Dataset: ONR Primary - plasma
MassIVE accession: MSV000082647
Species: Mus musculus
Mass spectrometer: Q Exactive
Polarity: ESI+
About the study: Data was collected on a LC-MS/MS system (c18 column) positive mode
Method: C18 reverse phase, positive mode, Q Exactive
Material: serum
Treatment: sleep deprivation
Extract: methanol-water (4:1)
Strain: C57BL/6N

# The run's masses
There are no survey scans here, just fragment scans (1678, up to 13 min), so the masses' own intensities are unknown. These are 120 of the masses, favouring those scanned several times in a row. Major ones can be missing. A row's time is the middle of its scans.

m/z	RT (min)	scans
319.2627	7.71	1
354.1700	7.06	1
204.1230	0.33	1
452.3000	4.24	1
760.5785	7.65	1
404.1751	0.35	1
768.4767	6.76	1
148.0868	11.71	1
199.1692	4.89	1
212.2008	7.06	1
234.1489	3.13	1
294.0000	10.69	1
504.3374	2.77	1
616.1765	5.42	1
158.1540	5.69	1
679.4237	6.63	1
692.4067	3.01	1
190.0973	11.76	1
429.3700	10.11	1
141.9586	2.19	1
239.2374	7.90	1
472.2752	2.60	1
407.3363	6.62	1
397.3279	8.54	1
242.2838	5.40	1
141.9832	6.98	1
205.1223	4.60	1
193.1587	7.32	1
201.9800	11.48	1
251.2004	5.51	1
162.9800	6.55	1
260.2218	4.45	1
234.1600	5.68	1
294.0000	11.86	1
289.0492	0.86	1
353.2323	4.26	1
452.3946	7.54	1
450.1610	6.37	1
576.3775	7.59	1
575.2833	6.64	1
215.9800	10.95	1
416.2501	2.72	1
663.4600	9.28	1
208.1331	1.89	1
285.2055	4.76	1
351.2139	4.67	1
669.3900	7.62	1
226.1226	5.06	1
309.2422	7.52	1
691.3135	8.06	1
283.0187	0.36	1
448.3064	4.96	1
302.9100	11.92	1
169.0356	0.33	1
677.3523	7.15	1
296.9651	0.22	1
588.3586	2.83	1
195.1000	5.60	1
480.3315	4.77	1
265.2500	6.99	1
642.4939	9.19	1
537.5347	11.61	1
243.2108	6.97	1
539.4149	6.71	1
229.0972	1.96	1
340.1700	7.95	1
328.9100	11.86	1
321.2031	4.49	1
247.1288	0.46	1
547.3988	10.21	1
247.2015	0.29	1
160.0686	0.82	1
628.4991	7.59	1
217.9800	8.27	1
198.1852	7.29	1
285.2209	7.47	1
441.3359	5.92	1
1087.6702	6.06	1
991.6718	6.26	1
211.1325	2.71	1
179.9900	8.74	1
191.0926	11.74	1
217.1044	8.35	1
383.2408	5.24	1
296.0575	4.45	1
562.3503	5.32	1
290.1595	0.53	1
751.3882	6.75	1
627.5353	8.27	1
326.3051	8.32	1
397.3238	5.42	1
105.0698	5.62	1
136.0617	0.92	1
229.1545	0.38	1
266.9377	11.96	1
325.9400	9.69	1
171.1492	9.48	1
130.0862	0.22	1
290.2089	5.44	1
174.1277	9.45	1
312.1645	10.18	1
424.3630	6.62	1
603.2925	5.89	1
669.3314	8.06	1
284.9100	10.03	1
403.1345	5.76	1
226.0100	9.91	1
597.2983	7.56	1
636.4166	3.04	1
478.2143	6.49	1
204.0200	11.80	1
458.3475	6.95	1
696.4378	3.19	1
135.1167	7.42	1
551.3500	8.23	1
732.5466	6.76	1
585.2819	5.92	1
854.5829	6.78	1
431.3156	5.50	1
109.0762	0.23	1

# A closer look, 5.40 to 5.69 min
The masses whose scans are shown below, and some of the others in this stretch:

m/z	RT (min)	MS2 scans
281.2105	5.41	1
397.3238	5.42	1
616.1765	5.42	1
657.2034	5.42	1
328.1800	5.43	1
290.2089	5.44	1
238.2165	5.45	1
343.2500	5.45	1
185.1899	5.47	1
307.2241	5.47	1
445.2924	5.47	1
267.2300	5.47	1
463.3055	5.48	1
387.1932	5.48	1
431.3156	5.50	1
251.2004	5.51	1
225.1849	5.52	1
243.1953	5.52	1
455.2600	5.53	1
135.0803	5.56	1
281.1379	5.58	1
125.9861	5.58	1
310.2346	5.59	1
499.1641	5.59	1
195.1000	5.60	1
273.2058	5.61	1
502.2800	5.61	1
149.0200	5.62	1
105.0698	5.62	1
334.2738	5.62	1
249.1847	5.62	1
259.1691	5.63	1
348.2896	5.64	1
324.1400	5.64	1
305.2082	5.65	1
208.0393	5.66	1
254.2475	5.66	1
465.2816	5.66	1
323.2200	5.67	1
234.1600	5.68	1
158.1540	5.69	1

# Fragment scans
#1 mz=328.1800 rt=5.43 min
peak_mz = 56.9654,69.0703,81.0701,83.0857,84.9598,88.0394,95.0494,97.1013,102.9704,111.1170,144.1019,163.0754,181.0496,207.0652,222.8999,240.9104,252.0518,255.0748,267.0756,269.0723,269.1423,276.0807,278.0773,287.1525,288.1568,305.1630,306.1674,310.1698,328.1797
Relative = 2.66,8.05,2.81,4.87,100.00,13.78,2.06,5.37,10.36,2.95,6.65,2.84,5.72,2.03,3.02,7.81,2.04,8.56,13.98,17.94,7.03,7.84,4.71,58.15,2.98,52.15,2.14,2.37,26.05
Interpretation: By mass alone: 144.1019 C7H14NO2+, 97.1013 C7H13+, 88.0394 C3H6NO2+, 69.0703 C5H9+. No confident formula. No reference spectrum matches.

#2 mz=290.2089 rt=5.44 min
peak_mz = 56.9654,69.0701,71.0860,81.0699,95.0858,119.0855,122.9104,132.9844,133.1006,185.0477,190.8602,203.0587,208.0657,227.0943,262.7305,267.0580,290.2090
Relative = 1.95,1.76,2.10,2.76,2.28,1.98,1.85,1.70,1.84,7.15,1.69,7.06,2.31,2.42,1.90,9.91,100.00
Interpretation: The ion is C16H29NNaO2+. Another ion of the same compound would help confirm this.

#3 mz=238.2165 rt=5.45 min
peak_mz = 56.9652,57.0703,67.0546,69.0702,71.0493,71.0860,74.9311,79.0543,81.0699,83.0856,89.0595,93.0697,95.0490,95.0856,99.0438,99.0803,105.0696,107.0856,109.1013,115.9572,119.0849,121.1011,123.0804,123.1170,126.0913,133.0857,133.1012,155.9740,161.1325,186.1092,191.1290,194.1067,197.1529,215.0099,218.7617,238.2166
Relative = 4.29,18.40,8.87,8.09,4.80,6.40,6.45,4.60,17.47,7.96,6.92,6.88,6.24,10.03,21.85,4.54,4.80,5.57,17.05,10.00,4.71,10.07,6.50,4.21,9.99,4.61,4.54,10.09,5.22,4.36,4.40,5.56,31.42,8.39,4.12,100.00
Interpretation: Best ion formula, uncertain: C15H28NO+. Another ion of the same compound would help confirm this.
Fragment ions: 238.2166 = C15H28NO+ (precursor); 161.1325 = C12H17+; 123.1170 = C9H15+; 123.0804 = C8H11O+; 121.1011 = C9H13+; 119.0849 = C9H11+; 109.1013 = C8H13+; 107.0856 = C8H11+; 105.0696 = C8H9+; 99.0803 = C6H11O+; 95.0856 = C7H11+; 95.0490 = C6H7O+; 93.0697 = C7H9+; 83.0856 = C6H11+; 81.0699 = C6H9+; 79.0543 = C6H7+; 71.0860 = C5H11+; 71.0493 = C4H7O+; 69.0702 = C5H9+; 67.0546 = C5H7+; 57.0703 = C4H9+

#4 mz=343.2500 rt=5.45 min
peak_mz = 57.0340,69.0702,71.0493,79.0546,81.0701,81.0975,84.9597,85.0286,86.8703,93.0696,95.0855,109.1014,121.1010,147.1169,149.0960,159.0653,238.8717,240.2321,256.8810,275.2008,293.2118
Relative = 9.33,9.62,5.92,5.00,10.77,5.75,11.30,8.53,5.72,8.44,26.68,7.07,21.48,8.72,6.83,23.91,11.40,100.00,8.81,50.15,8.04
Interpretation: By mass alone: 159.0653 C7H11O4+, 121.1010 C9H13+, 109.1014 C8H13+, 95.0855 C7H11+, 93.0696 C7H9+, 85.0286 C4H5O2+, 81.0701 C6H9+, 71.0493 C4H7O+, 69.0702 C5H9+, 57.0340 C3H5O+. No confident formula. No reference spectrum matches.

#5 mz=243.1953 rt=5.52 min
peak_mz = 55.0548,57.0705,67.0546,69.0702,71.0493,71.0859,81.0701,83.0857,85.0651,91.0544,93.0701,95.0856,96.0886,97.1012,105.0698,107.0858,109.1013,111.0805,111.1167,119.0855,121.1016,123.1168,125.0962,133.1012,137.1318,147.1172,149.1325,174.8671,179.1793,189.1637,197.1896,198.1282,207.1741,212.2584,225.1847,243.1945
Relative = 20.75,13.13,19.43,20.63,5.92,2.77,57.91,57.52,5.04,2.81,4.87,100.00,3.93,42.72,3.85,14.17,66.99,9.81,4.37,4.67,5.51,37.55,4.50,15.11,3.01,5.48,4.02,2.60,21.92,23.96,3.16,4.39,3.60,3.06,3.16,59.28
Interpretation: Level 3: related to the [M+H-H2O]+ ion of 9,10-Dihydroxystearic acid, CCCCCCCCC(O)C(O)CCCCCCCC(=O)O, with -C4H8 (-56.0626 Da). Ion formula C14H27O3+. The scaffold is a hypothesis.
Fragment ions: 243.1945 = C14H27O3+ (precursor); 207.1741 = C14H23O+; 197.1896 = C13H25O+; 189.1637 = C14H21+; 147.1172 = C11H15+; 133.1012 = C10H13+; 123.1168 = C9H15+; 111.1167 = C8H15+; 109.1013 = C8H13+; 97.1012 = C7H13+; 95.0856 = C7H11+; 91.0544 = C7H7+; 85.0651 = C5H9O+; 83.0857 = C6H11+; 81.0701 = C6H9+; 71.0859 = C5H11+; 69.0702 = C5H9+; 67.0546 = C5H7+; 57.0705 = C4H9+; 55.0548 = C4H7+

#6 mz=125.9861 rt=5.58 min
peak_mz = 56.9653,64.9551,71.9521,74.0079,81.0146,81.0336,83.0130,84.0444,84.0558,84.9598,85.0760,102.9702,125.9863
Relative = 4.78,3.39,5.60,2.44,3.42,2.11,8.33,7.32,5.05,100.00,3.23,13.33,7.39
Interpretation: Probably not a sample metabolite as such: calcium adduct ion, CaC3H4NO2+.

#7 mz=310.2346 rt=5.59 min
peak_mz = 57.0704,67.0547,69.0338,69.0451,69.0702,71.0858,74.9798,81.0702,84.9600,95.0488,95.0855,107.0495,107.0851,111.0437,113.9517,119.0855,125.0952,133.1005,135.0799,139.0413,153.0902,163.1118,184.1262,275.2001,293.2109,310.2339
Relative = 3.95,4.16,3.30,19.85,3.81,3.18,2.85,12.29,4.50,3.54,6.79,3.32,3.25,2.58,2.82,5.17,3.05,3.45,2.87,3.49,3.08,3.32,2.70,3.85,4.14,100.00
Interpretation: Best ion formula, uncertain: C16H33NNaO3+. Another ion of the same compound would help confirm this.
Fragment ions: 310.2339 = C16H33NNaO3+ (precursor); 163.1118 = C11H15O+; 153.0902 = C9H13O2+; 135.0799 = C9H11O+; 133.1005 = C10H13+; 125.0952 = C8H13O+; 119.0855 = C9H11+; 111.0437 = C6H7O2+; 107.0851 = C8H11+; 107.0495 = C7H7O+; 95.0855 = C7H11+; 95.0488 = C6H7O+; 81.0702 = C6H9+; 71.0858 = C5H11+; 69.0702 = C5H9+; 69.0338 = C4H5O+; 67.0547 = C5H7+; 57.0704 = C4H9+

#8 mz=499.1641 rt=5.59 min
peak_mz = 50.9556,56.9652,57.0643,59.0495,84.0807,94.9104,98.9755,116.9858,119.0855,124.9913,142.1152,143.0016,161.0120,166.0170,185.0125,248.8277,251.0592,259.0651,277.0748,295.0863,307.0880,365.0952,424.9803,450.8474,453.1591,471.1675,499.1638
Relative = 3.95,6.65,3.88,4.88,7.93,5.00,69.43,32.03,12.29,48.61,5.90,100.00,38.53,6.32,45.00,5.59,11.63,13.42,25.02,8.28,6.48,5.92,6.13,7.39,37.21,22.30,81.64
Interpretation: Precursor loses CH2O2 to 453.1591. By mass alone: 119.0855 C9H11+, 84.0807 C5H10N+. No confident formula. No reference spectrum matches.

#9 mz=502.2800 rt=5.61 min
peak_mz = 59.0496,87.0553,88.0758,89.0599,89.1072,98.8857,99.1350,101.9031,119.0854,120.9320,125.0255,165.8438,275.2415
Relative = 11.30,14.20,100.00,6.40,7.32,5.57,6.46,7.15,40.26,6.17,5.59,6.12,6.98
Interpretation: By mass alone: 119.0854 C9H11+, 89.1072 C4H13N2+, 89.0599 C4H9O2+, 88.0758 C4H10NO+, 87.0553 C3H7N2O+, 59.0496 C3H7O+. No confident formula. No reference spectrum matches.

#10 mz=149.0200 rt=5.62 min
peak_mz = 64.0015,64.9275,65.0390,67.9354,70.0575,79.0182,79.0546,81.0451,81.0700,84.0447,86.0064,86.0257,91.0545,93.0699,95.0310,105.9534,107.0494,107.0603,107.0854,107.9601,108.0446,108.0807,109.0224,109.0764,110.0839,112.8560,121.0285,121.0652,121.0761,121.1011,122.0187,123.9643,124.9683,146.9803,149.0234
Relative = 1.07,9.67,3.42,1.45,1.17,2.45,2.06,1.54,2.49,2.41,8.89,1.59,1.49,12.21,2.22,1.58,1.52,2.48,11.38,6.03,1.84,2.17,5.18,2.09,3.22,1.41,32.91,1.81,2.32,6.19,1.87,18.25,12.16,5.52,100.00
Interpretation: By mass alone: 79.0182 C5H3O+, 65.0390 C5H5+. No confident formula. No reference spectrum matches.

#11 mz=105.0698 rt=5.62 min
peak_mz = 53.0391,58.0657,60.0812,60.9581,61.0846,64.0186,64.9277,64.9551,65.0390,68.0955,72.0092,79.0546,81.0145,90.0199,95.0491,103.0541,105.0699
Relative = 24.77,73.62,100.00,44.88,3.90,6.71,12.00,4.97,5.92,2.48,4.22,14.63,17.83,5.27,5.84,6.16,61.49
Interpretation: Best ion formula, uncertain: C8H9+.

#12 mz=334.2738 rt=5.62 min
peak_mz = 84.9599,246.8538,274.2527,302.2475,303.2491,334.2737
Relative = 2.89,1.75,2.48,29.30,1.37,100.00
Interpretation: C21H36NO2+; most likely C21H35NO2 as [M+H]+. No structure assigned.
Fragment ions: 334.2737 = C21H36NO2+ (precursor); 302.2475 = C20H32NO+; 274.2527 = C19H32N+

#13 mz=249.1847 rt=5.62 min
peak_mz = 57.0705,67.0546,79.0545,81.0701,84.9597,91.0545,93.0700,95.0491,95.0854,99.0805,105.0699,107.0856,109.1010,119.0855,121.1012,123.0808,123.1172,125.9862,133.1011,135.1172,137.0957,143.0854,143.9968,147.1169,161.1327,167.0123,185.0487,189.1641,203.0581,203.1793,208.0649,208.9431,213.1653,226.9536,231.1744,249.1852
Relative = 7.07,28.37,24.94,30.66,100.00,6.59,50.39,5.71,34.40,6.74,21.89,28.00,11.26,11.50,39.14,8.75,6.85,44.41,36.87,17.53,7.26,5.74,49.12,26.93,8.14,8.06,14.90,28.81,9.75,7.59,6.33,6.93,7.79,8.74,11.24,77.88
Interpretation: The ion is C16H25O2+. This scan alone may not settle the call.
Fragment ions: 249.1852 = C16H25O2+ (precursor); 231.1744 = C16H23O+; 203.1793 = C15H23+; 189.1641 = C14H21+; 161.1327 = C12H17+; 147.1169 = C11H15+; 137.0957 = C9H13O+; 135.1172 = C10H15+; 133.1011 = C10H13+; 123.1172 = C9H15+; 123.0808 = C8H11O+; 121.1012 = C9H13+; 119.0855 = C9H11+; 109.1010 = C8H13+; 107.0856 = C8H11+; 105.0699 = C8H9+; 99.0805 = C6H11O+; 95.0854 = C7H11+; 95.0491 = C6H7O+; 93.0700 = C7H9+; 91.0545 = C7H7+; 81.0701 = C6H9+; 79.0545 = C6H7+; 67.0546 = C5H7+; 57.0705 = C4H9+

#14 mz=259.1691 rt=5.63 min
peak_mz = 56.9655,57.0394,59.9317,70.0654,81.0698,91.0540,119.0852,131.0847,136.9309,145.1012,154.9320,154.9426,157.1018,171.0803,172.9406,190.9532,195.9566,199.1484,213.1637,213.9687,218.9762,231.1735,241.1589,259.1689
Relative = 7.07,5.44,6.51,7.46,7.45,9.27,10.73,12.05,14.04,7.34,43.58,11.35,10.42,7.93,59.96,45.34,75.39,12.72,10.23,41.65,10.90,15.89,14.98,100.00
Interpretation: The ion is C17H23O2+. This scan alone may not settle the call. Some main peaks are unassigned, so the spectrum may be mixed.

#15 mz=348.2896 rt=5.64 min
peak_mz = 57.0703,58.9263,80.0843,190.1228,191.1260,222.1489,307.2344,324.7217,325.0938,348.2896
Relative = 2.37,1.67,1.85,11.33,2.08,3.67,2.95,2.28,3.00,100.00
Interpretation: Best ion formula, uncertain: C22H38NO2+.
Fragment ions: 348.2896 = C22H38NO2+ (precursor); 222.1489 = C13H20NO2+; 190.1228 = C12H16NO+; 57.0703 = C4H9+

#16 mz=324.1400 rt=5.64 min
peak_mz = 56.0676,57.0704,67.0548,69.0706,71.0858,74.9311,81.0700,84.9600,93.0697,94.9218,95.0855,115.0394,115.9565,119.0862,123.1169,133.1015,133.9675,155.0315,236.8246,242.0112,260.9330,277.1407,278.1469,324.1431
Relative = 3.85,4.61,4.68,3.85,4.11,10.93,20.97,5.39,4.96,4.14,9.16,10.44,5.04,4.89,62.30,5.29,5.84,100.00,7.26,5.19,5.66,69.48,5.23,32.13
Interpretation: C14H23NNaO6+; most likely C14H23NO6 as [M+Na]+. No structure assigned. Likely class: Fatty Acyls.
Fragment ions: 324.1431 = C14H23NNaO6+ (precursor); 155.0315 = C5H8NaO4+; 133.1015 = C10H13+; 123.1169 = C9H15+; 119.0862 = C9H11+; 115.0394 = C5H7O3+; 95.0855 = C7H11+; 93.0697 = C7H9+; 81.0700 = C6H9+; 71.0858 = C5H11+; 67.0548 = C5H7+; 57.0704 = C4H9+

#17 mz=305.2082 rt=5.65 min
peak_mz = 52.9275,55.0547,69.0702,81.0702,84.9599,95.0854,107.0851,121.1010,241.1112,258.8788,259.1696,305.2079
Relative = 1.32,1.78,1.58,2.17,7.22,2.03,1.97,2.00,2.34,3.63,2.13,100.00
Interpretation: The ion is C17H30NaO3+. Another ion of the same compound would help confirm this.

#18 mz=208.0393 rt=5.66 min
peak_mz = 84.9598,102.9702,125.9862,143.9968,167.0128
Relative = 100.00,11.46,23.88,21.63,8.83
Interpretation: Probably not a sample metabolite as such: calcium adduct ion, CaC7H10N3O2+.

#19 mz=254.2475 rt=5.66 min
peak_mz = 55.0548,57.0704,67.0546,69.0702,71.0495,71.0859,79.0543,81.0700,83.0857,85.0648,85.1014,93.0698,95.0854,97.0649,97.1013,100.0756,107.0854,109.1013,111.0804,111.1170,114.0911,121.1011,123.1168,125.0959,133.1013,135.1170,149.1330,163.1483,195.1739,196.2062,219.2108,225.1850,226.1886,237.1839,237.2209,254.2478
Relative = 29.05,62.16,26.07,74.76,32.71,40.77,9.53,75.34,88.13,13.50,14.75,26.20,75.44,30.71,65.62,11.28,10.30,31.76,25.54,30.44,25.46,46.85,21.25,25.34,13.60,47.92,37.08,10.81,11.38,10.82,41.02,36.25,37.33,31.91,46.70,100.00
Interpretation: C16H32NO+; most likely C16H31NO as [M+H]+. No structure assigned. Likely class: Fatty Acyls.
Fragment ions: 254.2478 = C16H32NO+ (precursor); 237.2209 = C16H29O+; 219.2108 = C16H27+; 196.2062 = C13H26N+; 195.1739 = C13H23O+; 135.1170 = C10H15+; 133.1013 = C10H13+; 125.0959 = C8H13O+; 123.1168 = C9H15+; 121.1011 = C9H13+; 114.0911 = C6H12NO+; 111.1170 = C8H15+; 111.0804 = C7H11O+; 109.1013 = C8H13+; 107.0854 = C8H11+; 100.0756 = C5H10NO+; 97.1013 = C7H13+; 97.0649 = C6H9O+; 95.0854 = C7H11+; 93.0698 = C7H9+; 85.1014 = C6H13+; 85.0648 = C5H9O+; 83.0857 = C6H11+; 81.0700 = C6H9+; 79.0543 = C6H7+; 71.0859 = C5H11+; 71.0495 = C4H7O+; 69.0702 = C5H9+; 67.0546 = C5H7+; 57.0704 = C4H9+; 55.0548 = C4H7+

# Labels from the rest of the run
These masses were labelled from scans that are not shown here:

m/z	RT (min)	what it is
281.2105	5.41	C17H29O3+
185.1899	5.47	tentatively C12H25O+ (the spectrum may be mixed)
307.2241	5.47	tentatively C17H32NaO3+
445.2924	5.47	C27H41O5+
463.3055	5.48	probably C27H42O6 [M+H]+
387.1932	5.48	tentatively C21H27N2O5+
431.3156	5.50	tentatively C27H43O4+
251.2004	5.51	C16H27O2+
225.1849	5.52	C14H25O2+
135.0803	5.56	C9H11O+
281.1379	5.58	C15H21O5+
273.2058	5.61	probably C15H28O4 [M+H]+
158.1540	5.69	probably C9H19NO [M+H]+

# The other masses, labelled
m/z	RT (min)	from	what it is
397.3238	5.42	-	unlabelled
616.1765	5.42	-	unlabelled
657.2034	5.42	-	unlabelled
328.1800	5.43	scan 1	unlabelled
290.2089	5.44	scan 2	probably C16H29NNaO2+
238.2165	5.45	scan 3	tentatively C15H28NO+
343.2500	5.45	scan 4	unlabelled
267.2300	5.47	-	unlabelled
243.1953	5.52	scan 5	C14H27O3+
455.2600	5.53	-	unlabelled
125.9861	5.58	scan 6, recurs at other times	probably a calcium adduct ion (perhaps background, or a peak's tail)
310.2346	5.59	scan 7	tentatively C16H33NNaO3+
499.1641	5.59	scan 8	unlabelled
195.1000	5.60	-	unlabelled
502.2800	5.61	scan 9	unlabelled
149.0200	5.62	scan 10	unlabelled
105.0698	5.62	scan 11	tentatively C8H9+
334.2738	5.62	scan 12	probably C21H35NO2 [M+H]+
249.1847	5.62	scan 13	probably C16H25O2+
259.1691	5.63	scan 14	probably C17H23O2+ (the spectrum may be mixed)
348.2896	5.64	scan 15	tentatively C22H38NO2+
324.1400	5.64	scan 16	probably C14H23NO6 [M+Na]+
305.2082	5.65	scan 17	probably C17H30NaO3+
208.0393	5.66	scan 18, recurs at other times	probably a calcium adduct ion (perhaps background, or a peak's tail)
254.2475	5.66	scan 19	probably C16H31NO [M+H]+
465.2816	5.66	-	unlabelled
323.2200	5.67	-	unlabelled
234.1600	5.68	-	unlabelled